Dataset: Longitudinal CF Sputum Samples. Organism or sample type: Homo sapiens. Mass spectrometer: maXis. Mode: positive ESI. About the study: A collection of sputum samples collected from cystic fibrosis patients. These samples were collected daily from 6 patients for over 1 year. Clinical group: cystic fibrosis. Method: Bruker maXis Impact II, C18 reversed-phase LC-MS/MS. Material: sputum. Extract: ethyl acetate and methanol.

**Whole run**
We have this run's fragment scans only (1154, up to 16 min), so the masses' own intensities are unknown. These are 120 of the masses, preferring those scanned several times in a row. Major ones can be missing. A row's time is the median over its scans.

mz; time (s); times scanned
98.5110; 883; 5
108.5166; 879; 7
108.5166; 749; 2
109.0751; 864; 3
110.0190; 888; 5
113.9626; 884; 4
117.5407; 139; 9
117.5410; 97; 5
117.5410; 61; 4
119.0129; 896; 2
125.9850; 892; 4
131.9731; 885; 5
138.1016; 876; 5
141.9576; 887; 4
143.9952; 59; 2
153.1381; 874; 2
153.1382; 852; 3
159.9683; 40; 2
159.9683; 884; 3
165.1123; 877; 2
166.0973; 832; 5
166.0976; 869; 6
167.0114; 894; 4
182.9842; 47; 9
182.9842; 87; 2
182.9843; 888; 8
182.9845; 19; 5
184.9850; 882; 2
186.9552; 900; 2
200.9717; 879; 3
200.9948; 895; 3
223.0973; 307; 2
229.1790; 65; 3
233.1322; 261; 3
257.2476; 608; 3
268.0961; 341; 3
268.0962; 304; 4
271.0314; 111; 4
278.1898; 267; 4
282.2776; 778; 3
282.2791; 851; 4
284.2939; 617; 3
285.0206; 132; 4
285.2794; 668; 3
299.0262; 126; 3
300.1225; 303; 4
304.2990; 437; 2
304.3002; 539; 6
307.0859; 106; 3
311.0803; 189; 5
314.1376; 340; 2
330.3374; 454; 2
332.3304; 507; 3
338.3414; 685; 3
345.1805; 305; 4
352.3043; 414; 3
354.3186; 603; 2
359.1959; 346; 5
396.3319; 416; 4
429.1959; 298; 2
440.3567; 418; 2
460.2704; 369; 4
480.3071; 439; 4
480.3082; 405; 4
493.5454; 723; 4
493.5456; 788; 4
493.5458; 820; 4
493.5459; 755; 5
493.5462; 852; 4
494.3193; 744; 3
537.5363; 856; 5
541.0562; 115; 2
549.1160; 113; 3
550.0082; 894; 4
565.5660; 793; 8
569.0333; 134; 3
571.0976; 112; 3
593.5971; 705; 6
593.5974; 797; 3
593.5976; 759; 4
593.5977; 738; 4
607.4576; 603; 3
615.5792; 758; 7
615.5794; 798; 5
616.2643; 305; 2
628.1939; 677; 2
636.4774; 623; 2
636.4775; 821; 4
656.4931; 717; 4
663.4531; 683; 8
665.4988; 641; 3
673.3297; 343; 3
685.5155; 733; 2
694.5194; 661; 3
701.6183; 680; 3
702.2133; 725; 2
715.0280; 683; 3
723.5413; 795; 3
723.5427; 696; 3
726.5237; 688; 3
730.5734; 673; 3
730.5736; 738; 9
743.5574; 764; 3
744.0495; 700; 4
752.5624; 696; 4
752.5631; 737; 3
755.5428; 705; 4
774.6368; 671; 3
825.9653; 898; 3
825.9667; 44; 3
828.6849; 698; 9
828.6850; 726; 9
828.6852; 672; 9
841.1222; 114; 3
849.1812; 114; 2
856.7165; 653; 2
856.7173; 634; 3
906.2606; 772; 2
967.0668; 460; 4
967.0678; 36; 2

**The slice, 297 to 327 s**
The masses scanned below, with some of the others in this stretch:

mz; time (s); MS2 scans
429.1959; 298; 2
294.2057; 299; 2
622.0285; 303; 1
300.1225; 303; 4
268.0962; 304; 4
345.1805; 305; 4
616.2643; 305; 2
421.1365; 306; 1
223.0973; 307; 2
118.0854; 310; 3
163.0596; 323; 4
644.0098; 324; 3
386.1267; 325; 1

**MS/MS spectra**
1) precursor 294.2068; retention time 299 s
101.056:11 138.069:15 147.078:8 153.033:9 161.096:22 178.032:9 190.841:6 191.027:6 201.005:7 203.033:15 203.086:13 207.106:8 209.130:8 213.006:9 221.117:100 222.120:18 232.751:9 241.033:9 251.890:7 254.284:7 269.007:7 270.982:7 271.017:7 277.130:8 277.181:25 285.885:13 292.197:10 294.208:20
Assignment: Tentative composition C17H28NO3+.
Peaks:
161.096 C11H13O+ (loss of C6H15NO2)
221.117 C13H17O3+ (loss of C4H11N)
277.181 C17H25O3+ (loss of NH3)
294.208 C17H28NO3+ precursor

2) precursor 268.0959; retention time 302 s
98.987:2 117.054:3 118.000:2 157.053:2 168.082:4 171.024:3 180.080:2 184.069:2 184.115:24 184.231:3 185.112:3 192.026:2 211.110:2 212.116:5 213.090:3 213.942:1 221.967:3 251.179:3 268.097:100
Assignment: Tentative composition C16H14NO3+. A better scan would help confirm this.

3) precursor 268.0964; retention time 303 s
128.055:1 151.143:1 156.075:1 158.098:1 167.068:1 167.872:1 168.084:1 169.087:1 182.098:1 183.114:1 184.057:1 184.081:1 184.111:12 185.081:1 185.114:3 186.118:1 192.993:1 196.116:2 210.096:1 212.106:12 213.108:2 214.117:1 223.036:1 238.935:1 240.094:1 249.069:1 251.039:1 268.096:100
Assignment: Tentative composition C16H14NO3+. A better scan would help confirm this.
Peaks:
184.111 C13H14N+ (loss of C3O3)
212.106 C14H14NO+ (loss of C2O2)
268.096 C16H14NO3+ precursor

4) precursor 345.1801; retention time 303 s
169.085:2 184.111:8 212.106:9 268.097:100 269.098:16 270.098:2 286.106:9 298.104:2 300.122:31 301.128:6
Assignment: Tentative composition C19H25N2O4+.
Peaks:
184.111 C13H14N+ (loss of C6H11NO4)
212.106 C14H14NO+ (loss of C5H11NO3)
268.097 C16H14NO3+
286.106 C16H16NO4+ (loss of C3H9N)
300.122 C17H18NO4+ (loss of C2H7N)
Possible structures for C19H21NO4 [M+NH4]+ (probability):
0.43 CC(C)OC(=O)c1cc2cc3c4c(c2oc1=O)CCCN4CCC3
0.57 none of these

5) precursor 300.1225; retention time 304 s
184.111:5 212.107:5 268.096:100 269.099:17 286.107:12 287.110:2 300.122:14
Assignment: Ion C17H18NO4+, likely [M+H]+ of C17H17NO4; structure open.
Peaks:
184.111 C13H14N+ (loss of C4H4O4)
212.107 C14H14NO+ (loss of C3H4O3)
268.096 C16H14NO3+ (loss of CH4O)
286.107 C16H16NO4+ (loss of CH2)
300.122 C17H18NO4+ precursor
Possible structures for C17H17NO4 [M+H]+ (probability):
0.20 COC(=O)c1cc2cc3c4c(c2oc1=O)CCCN4CCC3 (in silico)
0.80 none of these

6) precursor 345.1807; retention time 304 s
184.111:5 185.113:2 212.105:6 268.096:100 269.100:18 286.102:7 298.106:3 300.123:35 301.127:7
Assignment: Tentative composition C19H25N2O4+.
Peaks:
184.111 C13H14N+ (loss of C6H11NO4)
212.105 C14H14NO+ (loss of C5H11NO3)
268.096 C16H14NO3+
300.123 C17H18NO4+ (loss of C2H7N)
Possible structures for C19H21NO4 [M+NH4]+ (probability):
0.43 CC(C)OC(=O)c1cc2cc3c4c(c2oc1=O)CCCN4CCC3
0.57 none of these

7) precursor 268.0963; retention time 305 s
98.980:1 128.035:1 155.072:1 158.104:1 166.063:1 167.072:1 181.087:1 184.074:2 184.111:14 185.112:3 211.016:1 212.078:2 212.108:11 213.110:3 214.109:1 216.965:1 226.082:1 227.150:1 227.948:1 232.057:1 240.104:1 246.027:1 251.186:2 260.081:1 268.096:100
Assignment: Tentative composition C16H14NO3+. A better scan would help confirm this.
Peaks:
184.111 C13H14N+ (loss of C3O3)
212.108 C14H14NO+ (loss of C2O2)
268.096 C16H14NO3+ precursor

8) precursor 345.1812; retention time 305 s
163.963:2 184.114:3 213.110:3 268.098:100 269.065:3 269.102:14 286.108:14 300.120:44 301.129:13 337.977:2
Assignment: Tentative composition C19H25N2O4+.
Peaks:
268.098 C16H14NO3+
286.108 C16H16NO4+ (loss of C3H9N)
300.120 C17H18NO4+ (loss of C2H7N)

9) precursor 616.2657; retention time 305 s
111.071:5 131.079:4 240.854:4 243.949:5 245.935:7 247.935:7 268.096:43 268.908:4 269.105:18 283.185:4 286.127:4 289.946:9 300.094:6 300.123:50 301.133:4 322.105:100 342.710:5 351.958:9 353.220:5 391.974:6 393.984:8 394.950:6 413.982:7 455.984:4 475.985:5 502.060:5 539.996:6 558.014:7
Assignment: Appears at about the same time as scan 5, and the two masses fit one molecule, C17H17NO4, as [M+H]+ there and [2M+NH4]+ here. So this ion is probably C34H38N3O8+.
Peaks:
268.096 C16H14NO3+
269.105 C19H13N2+
300.123 C17H18NO4+
301.133 C20H17N2O+
353.220 C22H29N2O2+

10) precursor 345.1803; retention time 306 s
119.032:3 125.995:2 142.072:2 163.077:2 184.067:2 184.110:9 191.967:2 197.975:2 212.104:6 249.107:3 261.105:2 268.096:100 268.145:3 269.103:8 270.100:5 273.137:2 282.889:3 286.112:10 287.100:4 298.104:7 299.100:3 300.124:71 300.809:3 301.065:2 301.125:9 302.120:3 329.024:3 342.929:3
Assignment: Tentative composition C19H25N2O4+.
Peaks:
184.110 C13H14N+ (loss of C6H11NO4)
268.096 C16H14NO3+
287.100 C15H15N2O4+ (loss of C4H10)
300.124 C17H18NO4+ (loss of C2H7N)

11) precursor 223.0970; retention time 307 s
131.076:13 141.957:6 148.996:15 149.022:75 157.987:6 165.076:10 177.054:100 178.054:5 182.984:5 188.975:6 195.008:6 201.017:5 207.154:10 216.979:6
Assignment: Losses from the precursor: C2H6O to 177.054. Formula candidates: C12H15O4+, score 0.50.

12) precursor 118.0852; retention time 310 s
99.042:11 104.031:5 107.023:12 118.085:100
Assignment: Tentative composition C5H12NO2+. A better scan would help confirm this.

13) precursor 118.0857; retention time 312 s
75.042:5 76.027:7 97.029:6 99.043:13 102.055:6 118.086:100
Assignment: Tentative composition C5H12NO2+.

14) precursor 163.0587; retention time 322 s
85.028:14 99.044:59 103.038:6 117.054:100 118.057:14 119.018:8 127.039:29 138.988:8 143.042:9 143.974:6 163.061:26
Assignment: Ion formula C6H11O5+; adduct and structure open.
Peaks:
85.028 C4H5O2+ (loss of C2H6O3)
99.044 C5H7O2+ (loss of CH2O2 + H2O)
103.038 C4H7O3+ (loss of C2H4O2)
117.054 C5H9O3+ (loss of CH2O2)
127.039 C6H7O3+ (loss of 2 H2O)
163.061 C6H11O5+ precursor

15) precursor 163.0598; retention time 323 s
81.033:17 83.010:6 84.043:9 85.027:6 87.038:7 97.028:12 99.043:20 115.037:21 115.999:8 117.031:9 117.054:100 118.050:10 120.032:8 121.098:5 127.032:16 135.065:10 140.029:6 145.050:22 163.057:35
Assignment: Ion formula C6H11O5+; adduct and structure open. A better scan would help confirm this.
Peaks:
81.033 C5H5O+
85.027 C4H5O2+ (loss of C2H6O3)
97.028 C5H5O2+
99.043 C5H7O2+ (loss of CH2O2 + H2O)
117.054 C5H9O3+ (loss of CH2O2)
135.065 C5H11O4+ (loss of CO)
145.050 C6H9O4+ (loss of H2O)

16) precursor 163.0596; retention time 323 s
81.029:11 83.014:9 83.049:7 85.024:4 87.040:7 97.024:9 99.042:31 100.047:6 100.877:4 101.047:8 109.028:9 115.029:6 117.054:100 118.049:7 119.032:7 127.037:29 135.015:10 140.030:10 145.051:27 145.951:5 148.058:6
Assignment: Ion formula C6H11O5+; adduct and structure open. A better scan would help confirm this.
Peaks:
83.049 C5H7O+ (loss of CH4O4)
109.028 C6H5O2+ (loss of 3 H2O)
117.054 C5H9O3+ (loss of CH2O2)

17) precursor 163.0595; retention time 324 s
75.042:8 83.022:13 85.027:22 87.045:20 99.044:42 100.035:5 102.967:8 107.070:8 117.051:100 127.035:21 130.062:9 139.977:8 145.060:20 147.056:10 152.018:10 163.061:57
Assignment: Ion formula C6H11O5+; adduct and structure open. A better scan would help confirm this.

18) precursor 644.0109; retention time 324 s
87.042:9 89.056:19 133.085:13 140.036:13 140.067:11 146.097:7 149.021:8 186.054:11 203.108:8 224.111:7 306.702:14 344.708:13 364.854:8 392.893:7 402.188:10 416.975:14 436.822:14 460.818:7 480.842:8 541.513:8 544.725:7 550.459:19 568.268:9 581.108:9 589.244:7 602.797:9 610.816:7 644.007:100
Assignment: Small ions: 146.097 C10H12N+, 87.042 C4H7O2+.

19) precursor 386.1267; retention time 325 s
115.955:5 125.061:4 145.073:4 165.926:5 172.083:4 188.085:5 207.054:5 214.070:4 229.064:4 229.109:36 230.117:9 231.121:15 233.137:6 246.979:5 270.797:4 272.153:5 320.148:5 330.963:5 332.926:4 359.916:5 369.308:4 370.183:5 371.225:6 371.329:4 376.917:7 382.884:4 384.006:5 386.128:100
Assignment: Unassigned.

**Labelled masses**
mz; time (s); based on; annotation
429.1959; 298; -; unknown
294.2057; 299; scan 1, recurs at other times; tentatively C17H28NO3+ (perhaps background, or a peak's tail)
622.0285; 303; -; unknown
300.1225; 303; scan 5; probably C17H17NO4 [M+H]+
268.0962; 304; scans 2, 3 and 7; tentatively C16H14NO3+
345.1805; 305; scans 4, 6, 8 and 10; tentatively C19H25N2O4+
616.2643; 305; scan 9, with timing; probably [2M+NH4]+ of the molecule that gives 300.1225 (C17H17NO4)
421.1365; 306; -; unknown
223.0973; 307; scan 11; unknown
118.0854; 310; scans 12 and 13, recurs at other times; tentatively C5H12NO2+ (perhaps background, or a peak's tail)
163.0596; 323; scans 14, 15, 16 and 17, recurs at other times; C6H11O5+ (perhaps background, or a peak's tail)
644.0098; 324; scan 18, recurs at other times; unknown (perhaps background, or a peak's tail)
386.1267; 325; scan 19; unknown

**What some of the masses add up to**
- At 303 s, 2 masses probably come from one molecule, C17H17NO4: 300.1225 [M+H]+ and 616.2643 [2M+NH4]+.